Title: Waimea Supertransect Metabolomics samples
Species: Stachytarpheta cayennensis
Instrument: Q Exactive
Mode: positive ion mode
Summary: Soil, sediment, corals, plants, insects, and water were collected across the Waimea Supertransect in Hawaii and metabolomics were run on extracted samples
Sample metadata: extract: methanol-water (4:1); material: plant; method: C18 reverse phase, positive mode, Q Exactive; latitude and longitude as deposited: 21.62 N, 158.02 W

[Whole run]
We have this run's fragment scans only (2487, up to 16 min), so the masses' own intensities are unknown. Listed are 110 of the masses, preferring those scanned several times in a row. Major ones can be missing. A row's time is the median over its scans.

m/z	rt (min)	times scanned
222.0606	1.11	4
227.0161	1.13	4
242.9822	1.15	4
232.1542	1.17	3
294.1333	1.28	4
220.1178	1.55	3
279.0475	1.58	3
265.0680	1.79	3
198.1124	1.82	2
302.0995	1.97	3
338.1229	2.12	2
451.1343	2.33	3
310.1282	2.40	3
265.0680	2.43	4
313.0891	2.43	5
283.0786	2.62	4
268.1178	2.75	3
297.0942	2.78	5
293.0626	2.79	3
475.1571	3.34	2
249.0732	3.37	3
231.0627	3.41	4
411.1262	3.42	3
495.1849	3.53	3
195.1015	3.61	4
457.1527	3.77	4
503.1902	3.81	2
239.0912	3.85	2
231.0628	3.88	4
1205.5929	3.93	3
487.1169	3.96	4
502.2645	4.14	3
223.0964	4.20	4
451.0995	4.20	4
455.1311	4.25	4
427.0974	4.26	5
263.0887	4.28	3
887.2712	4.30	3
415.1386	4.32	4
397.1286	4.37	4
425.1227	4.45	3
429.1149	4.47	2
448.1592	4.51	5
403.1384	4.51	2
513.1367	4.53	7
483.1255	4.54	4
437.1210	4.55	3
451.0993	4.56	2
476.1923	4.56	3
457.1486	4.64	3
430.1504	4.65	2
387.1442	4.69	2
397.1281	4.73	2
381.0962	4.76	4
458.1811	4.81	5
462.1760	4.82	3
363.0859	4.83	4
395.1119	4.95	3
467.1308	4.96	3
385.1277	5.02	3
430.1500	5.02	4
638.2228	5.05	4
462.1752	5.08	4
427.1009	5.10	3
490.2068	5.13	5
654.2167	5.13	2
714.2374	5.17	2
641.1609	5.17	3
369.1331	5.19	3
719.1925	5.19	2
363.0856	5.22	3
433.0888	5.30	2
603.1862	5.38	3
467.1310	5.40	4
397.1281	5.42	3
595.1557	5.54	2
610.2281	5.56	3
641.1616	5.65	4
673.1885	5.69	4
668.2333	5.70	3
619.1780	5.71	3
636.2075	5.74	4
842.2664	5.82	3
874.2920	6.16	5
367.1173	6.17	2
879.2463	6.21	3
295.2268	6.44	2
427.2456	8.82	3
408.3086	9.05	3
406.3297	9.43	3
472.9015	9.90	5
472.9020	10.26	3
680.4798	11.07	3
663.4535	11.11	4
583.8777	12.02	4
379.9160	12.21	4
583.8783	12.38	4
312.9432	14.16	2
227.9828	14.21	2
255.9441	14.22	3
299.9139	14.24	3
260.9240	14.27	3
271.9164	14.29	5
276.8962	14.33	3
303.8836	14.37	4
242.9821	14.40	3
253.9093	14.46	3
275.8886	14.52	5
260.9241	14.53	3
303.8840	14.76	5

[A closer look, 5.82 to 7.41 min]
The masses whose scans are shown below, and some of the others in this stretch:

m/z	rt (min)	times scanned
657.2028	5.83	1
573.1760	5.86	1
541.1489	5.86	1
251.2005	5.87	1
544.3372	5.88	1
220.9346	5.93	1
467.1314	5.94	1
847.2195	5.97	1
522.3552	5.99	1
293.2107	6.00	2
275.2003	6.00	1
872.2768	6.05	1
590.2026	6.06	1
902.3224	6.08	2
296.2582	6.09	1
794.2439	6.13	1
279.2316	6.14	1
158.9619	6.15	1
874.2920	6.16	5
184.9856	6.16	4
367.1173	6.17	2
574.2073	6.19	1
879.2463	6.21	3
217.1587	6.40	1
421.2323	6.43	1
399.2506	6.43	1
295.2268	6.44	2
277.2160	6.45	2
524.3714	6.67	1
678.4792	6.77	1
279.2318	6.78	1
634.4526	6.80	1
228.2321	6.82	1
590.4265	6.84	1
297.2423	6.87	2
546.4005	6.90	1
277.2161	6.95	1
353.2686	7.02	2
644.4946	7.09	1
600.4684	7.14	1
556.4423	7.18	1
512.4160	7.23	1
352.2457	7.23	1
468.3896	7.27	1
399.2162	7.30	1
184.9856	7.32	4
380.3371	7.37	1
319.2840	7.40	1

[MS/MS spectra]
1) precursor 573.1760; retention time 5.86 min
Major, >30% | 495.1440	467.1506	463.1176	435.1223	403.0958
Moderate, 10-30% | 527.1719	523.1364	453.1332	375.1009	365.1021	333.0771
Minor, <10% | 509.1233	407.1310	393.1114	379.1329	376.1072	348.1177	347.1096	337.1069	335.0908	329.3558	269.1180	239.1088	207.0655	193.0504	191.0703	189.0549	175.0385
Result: C32H29O10+; most likely C32H28O10 as [M+H]+. No structure assigned.
Peaks:
- m/z 175.0385 C10H7O3+
- m/z 189.0549 C11H9O3+
- m/z 191.0703 C11H11O3+
- m/z 193.0504 C10H9O4+
- m/z 207.0655 C11H11O4+
- m/z 269.1180 C17H17O3+
- m/z 333.0771 C20H13O5+
- m/z 337.1069 C20H17O5+
- m/z 365.1021 C21H17O6+
- m/z 379.1329 C26H19O3+
- m/z 453.1332 C28H21O6+
- m/z 463.1176 C29H19O6+
- m/z 467.1506 C29H23O6+
- m/z 495.1440 C30H23O7+
- m/z 509.1233 C30H21O8+
- m/z 527.1719 C31H27O8+

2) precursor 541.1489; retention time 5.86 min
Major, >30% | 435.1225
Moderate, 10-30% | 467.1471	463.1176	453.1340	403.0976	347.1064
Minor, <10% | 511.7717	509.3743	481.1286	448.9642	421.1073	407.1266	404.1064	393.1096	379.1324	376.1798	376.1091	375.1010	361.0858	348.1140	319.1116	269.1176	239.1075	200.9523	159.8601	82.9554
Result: Tentative composition C31H25O9+.
Peaks:
- m/z 239.1075 C16H15O2+
- m/z 269.1176 C17H17O3+
- m/z 319.1116 C24H15O+
- m/z 347.1064 C25H15O2+
- m/z 361.0858 C25H13O3+
- m/z 403.0976 C27H15O4+
- m/z 421.1073 C27H17O5+
- m/z 435.1225 C28H19O5+
- m/z 453.1340 C28H21O6+
- m/z 463.1176 C29H19O6+
- m/z 481.1286 C29H21O7+

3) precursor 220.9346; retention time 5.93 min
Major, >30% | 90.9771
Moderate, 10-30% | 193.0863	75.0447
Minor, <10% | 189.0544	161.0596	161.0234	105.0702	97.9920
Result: Formula: undetermined. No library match.

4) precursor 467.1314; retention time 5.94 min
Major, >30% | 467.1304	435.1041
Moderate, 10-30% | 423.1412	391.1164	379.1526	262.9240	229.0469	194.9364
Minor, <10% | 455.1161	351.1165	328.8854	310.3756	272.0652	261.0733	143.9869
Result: C23H24NaO9+; most likely C23H24O9 as [M+Na]+. No structure assigned.

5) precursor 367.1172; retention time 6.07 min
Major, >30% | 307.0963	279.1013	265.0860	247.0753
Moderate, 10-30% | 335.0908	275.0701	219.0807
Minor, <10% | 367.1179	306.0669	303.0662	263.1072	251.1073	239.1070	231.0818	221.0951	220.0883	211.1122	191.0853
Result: C21H19O6+; most likely C21H18O6 as [M+H]+. No structure assigned.
Peaks:
- m/z 191.0853 C15H11+
- m/z 211.1122 C15H15O+
- m/z 219.0807 C16H11O+
- m/z 239.1070 C16H15O2+
- m/z 247.0753 C17H11O2+
- m/z 251.1073 C17H15O2+
- m/z 263.1072 C18H15O2+
- m/z 265.0860 C17H13O3+
- m/z 275.0701 C18H11O3+
- m/z 279.1013 C18H15O3+
- m/z 303.0662 C19H11O4+
- m/z 307.0963 C19H15O4+
- m/z 367.1179 C21H19O6+ precursor

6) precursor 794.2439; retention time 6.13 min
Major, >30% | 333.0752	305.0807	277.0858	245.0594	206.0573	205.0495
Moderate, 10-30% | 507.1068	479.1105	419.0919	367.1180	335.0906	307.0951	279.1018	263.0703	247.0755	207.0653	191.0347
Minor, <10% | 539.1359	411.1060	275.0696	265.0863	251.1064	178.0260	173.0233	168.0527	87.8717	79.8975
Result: Tentative composition C43H40NO14+.
Peaks:
- m/z 191.0347 C10H7O4+
- m/z 205.0495 C11H9O4+
- m/z 206.0573 C11H10O4+•
- m/z 207.0653 C11H11O4+
- m/z 245.0594 C17H9O2+
- m/z 247.0755 C17H11O2+
- m/z 251.1064 C17H15O2+
- m/z 263.0703 C17H11O3+
- m/z 265.0863 C17H13O3+
- m/z 277.0858 C18H13O3+
- m/z 279.1018 C18H15O3+
- m/z 305.0807 C19H13O4+
- m/z 367.1180 C21H19O6+
- m/z 419.0919 C27H15O5+
- m/z 539.1359 C31H23O9+

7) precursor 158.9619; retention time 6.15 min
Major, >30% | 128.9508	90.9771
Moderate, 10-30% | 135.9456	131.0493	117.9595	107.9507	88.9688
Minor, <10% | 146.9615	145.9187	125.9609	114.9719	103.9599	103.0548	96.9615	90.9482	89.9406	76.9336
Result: Likely salt cluster ion.

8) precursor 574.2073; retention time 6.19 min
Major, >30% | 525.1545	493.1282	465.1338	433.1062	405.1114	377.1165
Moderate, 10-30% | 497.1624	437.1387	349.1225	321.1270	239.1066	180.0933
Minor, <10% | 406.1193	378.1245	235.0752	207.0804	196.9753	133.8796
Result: C32H32NO9+; most likely C32H28O9 as [M+NH4]+. No structure assigned.
Peaks:
- m/z 180.0933 C14H12+•
- m/z 207.0804 C15H11O+
- m/z 235.0752 C16H11O2+
- m/z 239.1066 C16H15O2+
- m/z 349.1225 C25H17O2+
- m/z 437.1387 C28H21O5+
- m/z 465.1338 C29H21O6+
- m/z 493.1282 C30H21O7+
- m/z 525.1545 C31H25O8+

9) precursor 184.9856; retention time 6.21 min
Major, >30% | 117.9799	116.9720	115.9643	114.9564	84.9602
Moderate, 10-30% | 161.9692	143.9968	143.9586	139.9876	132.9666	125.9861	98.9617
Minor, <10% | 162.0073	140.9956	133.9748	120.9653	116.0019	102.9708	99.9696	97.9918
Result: Likely inorganic or metal-containing ion.

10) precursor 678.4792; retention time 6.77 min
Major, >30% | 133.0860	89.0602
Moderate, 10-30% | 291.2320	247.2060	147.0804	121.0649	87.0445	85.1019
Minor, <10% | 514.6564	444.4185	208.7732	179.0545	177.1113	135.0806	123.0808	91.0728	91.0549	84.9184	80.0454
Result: [M+NH4]+ of C35H64O11; a weak lead is CCCCCCCCCc1ccc(OCCOCCOCCOCCOCCOCCOCCOCCOCCOCCO)cc1 or something close to it.
Peaks:
- m/z 85.1019 C6H13+
- m/z 87.0445 C4H7O2+
- m/z 89.0602 C4H9O2+
- m/z 91.0549 C7H7+
- m/z 121.0649 C8H9O+
- m/z 123.0808 C8H11O+
- m/z 133.0860 C6H13O3+
- m/z 135.0806 C9H11O+
- m/z 147.0804 C10H11O+
- m/z 179.0545 C6H11O6+
- m/z 247.2060 C17H27O+
- m/z 291.2320 C19H31O2+
Chance of each structure for C35H64O11 [M+NH4]+:
- CCCCCCCCCc1ccc(OCCOCCOCCOCCOCCOCCOCCOCCOCCOCCO)cc1 (17%)
- CCCCCCC(C)(C)c1ccc(OCCOCCOCCOCCOCCOCCOCCOCCOCCOCCO)cc1 (14%)
- CC(C)CC(C)CC(C)c1ccc(OCCOCCOCCOCCOCCOCCOCCOCCOCCOCCO)cc1 (6%)
- not listed (63%)

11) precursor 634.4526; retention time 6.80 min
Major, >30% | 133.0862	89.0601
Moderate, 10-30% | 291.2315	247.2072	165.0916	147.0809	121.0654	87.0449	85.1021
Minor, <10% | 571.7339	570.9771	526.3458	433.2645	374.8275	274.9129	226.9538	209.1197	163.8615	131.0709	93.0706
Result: Tentatively Nonoxynol-9, CCCCCCCCCc1ccc(OCCOCCOCCOCCOCCOCCOCCOCCOCCO)cc1 (C33H60O10, [M+NH4]+).
Peaks:
- m/z 85.1021 C6H13+
- m/z 87.0449 C4H7O2+
- m/z 89.0601 C4H9O2+
- m/z 93.0706 C7H9+
- m/z 121.0654 C8H9O+
- m/z 131.0709 C6H11O3+
- m/z 133.0862 C6H13O3+
- m/z 147.0809 C10H11O+
- m/z 165.0916 C10H13O2+
- m/z 247.2072 C17H27O+
Chance of each structure for C33H60O10 [M+NH4]+:
- Nonoxynol-9, CCCCCCCCCc1ccc(OCCOCCOCCOCCOCCOCCOCCOCCOCCO)cc1 (61%)
- CCC(C)CCC(CC)c1ccc(OCCOCCOCCOCCOCCOCCOCCOCCOCCO)cc1 (6%)
- CCC(C)CC(C)(CC)c1ccc(OCCOCCOCCOCCOCCOCCOCCOCCOCCO)cc1 (5%)
- CCCCCCCCCc1ccccc1OCCOCCOCCOCCOCCOCCOCCOCCOCCO (3%)
- not listed (25%)

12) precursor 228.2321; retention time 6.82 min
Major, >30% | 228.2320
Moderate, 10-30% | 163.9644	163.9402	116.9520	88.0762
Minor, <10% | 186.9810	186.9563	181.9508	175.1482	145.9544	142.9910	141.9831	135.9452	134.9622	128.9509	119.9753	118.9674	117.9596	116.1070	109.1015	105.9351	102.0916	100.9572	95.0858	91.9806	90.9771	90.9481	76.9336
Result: Ion formula C14H30NO+; adduct and structure open.

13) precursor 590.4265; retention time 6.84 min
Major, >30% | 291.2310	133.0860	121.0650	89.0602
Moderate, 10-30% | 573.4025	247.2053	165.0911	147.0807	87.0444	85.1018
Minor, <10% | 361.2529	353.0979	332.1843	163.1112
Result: [M+NH4]+ of C31H56O9; a weak lead is CCCCCCCCCc1ccc(OCCOCCOCCOCCOCCOCCOCCOCCO)cc1 or something close to it. Likely class: Phenol ethers.
Peaks:
- m/z 85.1018 C6H13+
- m/z 87.0444 C4H7O2+
- m/z 121.0650 C8H9O+
- m/z 147.0807 C10H11O+
- m/z 163.1112 C11H15O+
- m/z 165.0911 C10H13O2+
- m/z 247.2053 C17H27O+
- m/z 573.4025 C31H57O9+
Chance of each structure for C31H56O9 [M+NH4]+:
- CCCCCCCCCc1ccc(OCCOCCOCCOCCOCCOCCOCCOCCO)cc1 (30%)
- CCCCCCC(C)(C)c1ccc(OCCOCCOCCOCCOCCOCCOCCOCCO)cc1 (20%)
- not listed (50%)

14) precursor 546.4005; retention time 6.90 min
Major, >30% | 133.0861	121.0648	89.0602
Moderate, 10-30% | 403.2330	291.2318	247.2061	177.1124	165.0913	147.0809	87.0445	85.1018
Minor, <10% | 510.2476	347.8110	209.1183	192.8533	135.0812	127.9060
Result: [M+NH4]+ of C29H52O8; a weak lead is CCCCCCCCCc1ccc(OCCOCCOCCOCCOCCOCCOCCO)cc1 or something close to it. Likely class: Benzene and substituted derivatives.
Peaks:
- m/z 85.1018 C6H13+
- m/z 87.0445 C4H7O2+
- m/z 121.0648 C8H9O+
- m/z 135.0812 C9H11O+
- m/z 147.0809 C10H11O+
- m/z 165.0913 C10H13O2+
- m/z 209.1183 C12H17O3+
- m/z 247.2061 C17H27O+
- m/z 291.2318 C19H31O2+
- m/z 403.2330 C20H35O8+
Chance of each structure for C29H52O8 [M+NH4]+:
- CCCCCCCCCc1ccc(OCCOCCOCCOCCOCCOCCOCCO)cc1 (22%)
- CCCCCCC(C)(C)c1ccc(OCCOCCOCCOCCOCCOCCOCCO)cc1 (18%)
- not listed (60%)

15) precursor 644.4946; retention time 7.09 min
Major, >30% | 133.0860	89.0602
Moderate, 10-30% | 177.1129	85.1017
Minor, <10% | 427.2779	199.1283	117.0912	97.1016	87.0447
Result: [M+NH4]+ of C32H66O11; a weak lead is CCCCCCCCCCCCOCCOCCOCCOCCOCCOCCOCCOCCOCCOCCO or something close to it. Likely class: Organooxygen compounds.
Peaks:
- m/z 85.1017 C6H13+
- m/z 87.0447 C4H7O2+
- m/z 89.0602 C4H9O2+
- m/z 97.1016 C7H13+
- m/z 117.0912 C6H13O2+
- m/z 133.0860 C6H13O3+
- m/z 177.1129 C8H17O4+

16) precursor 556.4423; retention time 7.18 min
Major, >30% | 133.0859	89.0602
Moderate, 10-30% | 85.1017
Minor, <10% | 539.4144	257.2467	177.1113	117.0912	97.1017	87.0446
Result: [M+NH4]+ of C28H58O9; a weak lead is Octaethylene glycol monododecyl ether, CCCCCCCCCCCCOCCOCCOCCOCCOCCOCCOCCOCCO or something close to it. Likely class: Organooxygen compounds.
Peaks:
- m/z 85.1017 C6H13+
- m/z 89.0602 C4H9O2+
- m/z 117.0912 C6H13O2+
- m/z 133.0859 C6H13O3+

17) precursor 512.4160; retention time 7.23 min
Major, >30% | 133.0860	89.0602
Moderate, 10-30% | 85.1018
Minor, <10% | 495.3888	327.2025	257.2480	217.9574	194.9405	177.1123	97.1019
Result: [M+NH4]+ of C26H54O8; a weak lead is Dodecylheptaglycol, CCCCCCCCCCCCOCCOCCOCCOCCOCCOCCOCCO or something close to it. Likely class: Organooxygen compounds.
Peaks:
- m/z 85.1018 C6H13+
- m/z 89.0602 C4H9O2+
- m/z 97.1019 C7H13+
- m/z 133.0860 C6H13O3+
- m/z 177.1123 C8H17O4+

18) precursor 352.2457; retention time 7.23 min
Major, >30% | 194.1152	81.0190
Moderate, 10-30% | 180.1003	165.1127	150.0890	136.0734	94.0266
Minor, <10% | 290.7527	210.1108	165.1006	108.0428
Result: C18H35NNaO4+; most likely C18H35NO4 as [M+Na]+. No structure assigned.
Peaks:
- m/z 94.0266 C3H5NNaO+
- m/z 108.0428 C4H7NNaO+
- m/z 136.0734 C6H11NNaO+
- m/z 150.0890 C7H13NNaO+
- m/z 165.1127 C7H17O4+
- m/z 180.1003 C8H15NNaO2+
- m/z 194.1152 C9H17NNaO2+
- m/z 210.1108 C9H17NNaO3+
Chance of each structure for C18H35NO4 [M+Na]+:
- CCCCCCCCC1OOC(CCCCCCCC(N)=O)O1 (in silico) (19%)
- not listed (81%)

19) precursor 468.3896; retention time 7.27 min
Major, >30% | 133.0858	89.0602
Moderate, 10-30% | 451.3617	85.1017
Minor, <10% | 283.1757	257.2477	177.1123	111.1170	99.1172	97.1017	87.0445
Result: C24H54NO7+; most likely C24H50O7 as [M+NH4]+. No structure assigned. Likely class: Organooxygen compounds.
Peaks:
- m/z 85.1017 C6H13+
- m/z 97.1017 C7H13+
- m/z 111.1170 C8H15+
- m/z 257.2477 C16H33O2+
- m/z 283.1757 C12H27O7+
Chance of each structure for C24H50O7 [M+NH4]+:
- Hexaethylene glycol monododecyl ether, CCCCCCCCCCCCOCCOCCOCCOCCOCCOCCO (38%)
- CCCCCCCCCCC(C)OCCOCCOCCOCCOCCOCCO (in silico) (5%)
- not listed (57%)

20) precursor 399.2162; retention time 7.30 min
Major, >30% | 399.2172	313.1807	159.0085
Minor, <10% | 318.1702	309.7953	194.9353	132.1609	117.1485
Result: Tentative composition C24H31O5+.
Peaks:
- m/z 313.1807 C20H25O3+
- m/z 399.2172 C24H31O5+ precursor
Chance of each structure for C24H30O5 [M+H]+:
- C=C(C)C(=O)OCCOc1cc(C)ccc1-c1ccc(CCC(CO)CO)cc1 (12%)
- not listed (88%)

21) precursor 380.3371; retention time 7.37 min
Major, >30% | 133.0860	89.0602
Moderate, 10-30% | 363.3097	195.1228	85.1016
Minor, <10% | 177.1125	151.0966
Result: Likely 3,6,9,12-Tetraoxatetracosan-1-ol, CCCCCCCCCCCCOCCOCCOCCOCCO or a close isomer (C20H42O5, [M+NH4]+). Likely class: Organooxygen compounds.
Peaks:
- m/z 85.1016 C6H13+
- m/z 151.0966 C6H15O4+
- m/z 195.1228 C8H19O5+

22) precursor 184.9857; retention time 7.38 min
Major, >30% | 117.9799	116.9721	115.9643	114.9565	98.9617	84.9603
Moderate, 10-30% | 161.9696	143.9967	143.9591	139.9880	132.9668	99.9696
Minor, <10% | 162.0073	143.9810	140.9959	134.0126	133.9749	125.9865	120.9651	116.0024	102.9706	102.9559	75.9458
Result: Likely inorganic or metal-containing ion.

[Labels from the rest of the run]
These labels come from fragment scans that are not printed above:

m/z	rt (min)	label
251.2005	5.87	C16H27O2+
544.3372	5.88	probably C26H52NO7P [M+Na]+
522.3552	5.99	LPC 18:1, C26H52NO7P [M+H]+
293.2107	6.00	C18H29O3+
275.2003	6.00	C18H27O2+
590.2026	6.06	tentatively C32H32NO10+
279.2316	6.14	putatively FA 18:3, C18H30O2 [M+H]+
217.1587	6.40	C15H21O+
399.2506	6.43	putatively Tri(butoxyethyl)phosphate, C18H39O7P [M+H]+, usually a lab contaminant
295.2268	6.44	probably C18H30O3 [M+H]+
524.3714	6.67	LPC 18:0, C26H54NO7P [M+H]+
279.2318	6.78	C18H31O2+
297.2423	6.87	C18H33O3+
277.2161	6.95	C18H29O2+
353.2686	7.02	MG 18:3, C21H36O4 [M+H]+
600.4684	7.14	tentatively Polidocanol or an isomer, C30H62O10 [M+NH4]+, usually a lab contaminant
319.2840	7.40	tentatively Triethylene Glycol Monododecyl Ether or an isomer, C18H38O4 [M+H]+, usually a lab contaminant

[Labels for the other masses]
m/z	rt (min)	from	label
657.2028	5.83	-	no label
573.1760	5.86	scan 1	probably C32H28O10 [M+H]+
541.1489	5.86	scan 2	tentatively C31H25O9+
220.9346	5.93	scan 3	no label
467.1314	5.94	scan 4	probably C23H24O9 [M+Na]+
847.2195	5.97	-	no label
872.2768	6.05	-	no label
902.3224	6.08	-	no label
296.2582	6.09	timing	probably [M+NH4]+ of the molecule that gives 279.2316 (putatively FA 18:3)
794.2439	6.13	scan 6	tentatively C43H40NO14+
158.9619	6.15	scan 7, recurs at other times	probably a salt cluster ion (perhaps background, or a peak's tail)
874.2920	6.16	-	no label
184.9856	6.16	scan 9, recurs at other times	probably an inorganic or metal-containing ion (perhaps background, or a peak's tail)
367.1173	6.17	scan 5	probably C21H18O6 [M+H]+
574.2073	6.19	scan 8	probably C32H28O9 [M+NH4]+
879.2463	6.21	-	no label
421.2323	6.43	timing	probably [M+Na]+ of the molecule that gives 399.2506 (putatively Tri(butoxyethyl)phosphate), usually a lab contaminant
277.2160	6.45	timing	probably [M+H-H2O]+ of the molecule that gives 295.2268 (C18H30O3)
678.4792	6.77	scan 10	tentatively CCCCCCCCCc1ccc(OCCOCCOCCOCCOCCOCCOCCOCCOCCOCCO)cc1 or an isomer, C35H64O11 [M+NH4]+, usually a lab contaminant
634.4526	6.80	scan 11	tentatively Nonoxynol-9, C33H60O10 [M+NH4]+, usually a lab contaminant
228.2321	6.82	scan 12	probably C14H30NO+
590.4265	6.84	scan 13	tentatively CCCCCCCCCc1ccc(OCCOCCOCCOCCOCCOCCOCCOCCO)cc1 or an isomer, C31H56O9 [M+NH4]+, usually a lab contaminant
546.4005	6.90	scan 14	tentatively CCCCCCCCCc1ccc(OCCOCCOCCOCCOCCOCCOCCO)cc1 or an isomer, C29H52O8 [M+NH4]+, usually a lab contaminant
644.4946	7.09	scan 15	tentatively CCCCCCCCCCCCOCCOCCOCCOCCOCCOCCOCCOCCOCCOCCO or an isomer, C32H66O11 [M+NH4]+, usually a lab contaminant
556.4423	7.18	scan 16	tentatively Octaethylene glycol monododecyl ether or an isomer, C28H58O9 [M+NH4]+, usually a lab contaminant
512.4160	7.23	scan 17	tentatively Dodecylheptaglycol or an isomer, C26H54O8 [M+NH4]+, usually a lab contaminant
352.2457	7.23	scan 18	probably C18H35NO4 [M+Na]+
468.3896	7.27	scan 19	probably C24H50O7 [M+NH4]+, in a PEG-type series, so probably a contaminant
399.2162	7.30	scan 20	tentatively C24H31O5+
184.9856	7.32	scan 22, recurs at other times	probably an inorganic or metal-containing ion (perhaps background, or a peak's tail)
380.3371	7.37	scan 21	likely 3,6,9,12-Tetraoxatetracosan-1-ol or an isomer, C20H42O5 [M+NH4]+, usually a lab contaminant

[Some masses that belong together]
- At 6.14 min, 2 masses probably come from one molecule, putatively FA 18:3 (C18H30O2): 279.2316 [M+H]+ and 296.2582 [M+NH4]+.
- At 6.43 min, 2 masses probably come from one molecule, putatively Tri(butoxyethyl)phosphate (C18H39O7P), usually a lab contaminant: 399.2506 [M+H]+ and 421.2323 [M+Na]+.
- At 6.44 min, 2 masses probably come from one molecule, C18H30O3: 295.2268 [M+H]+ and 277.2160 [M+H-H2O]+.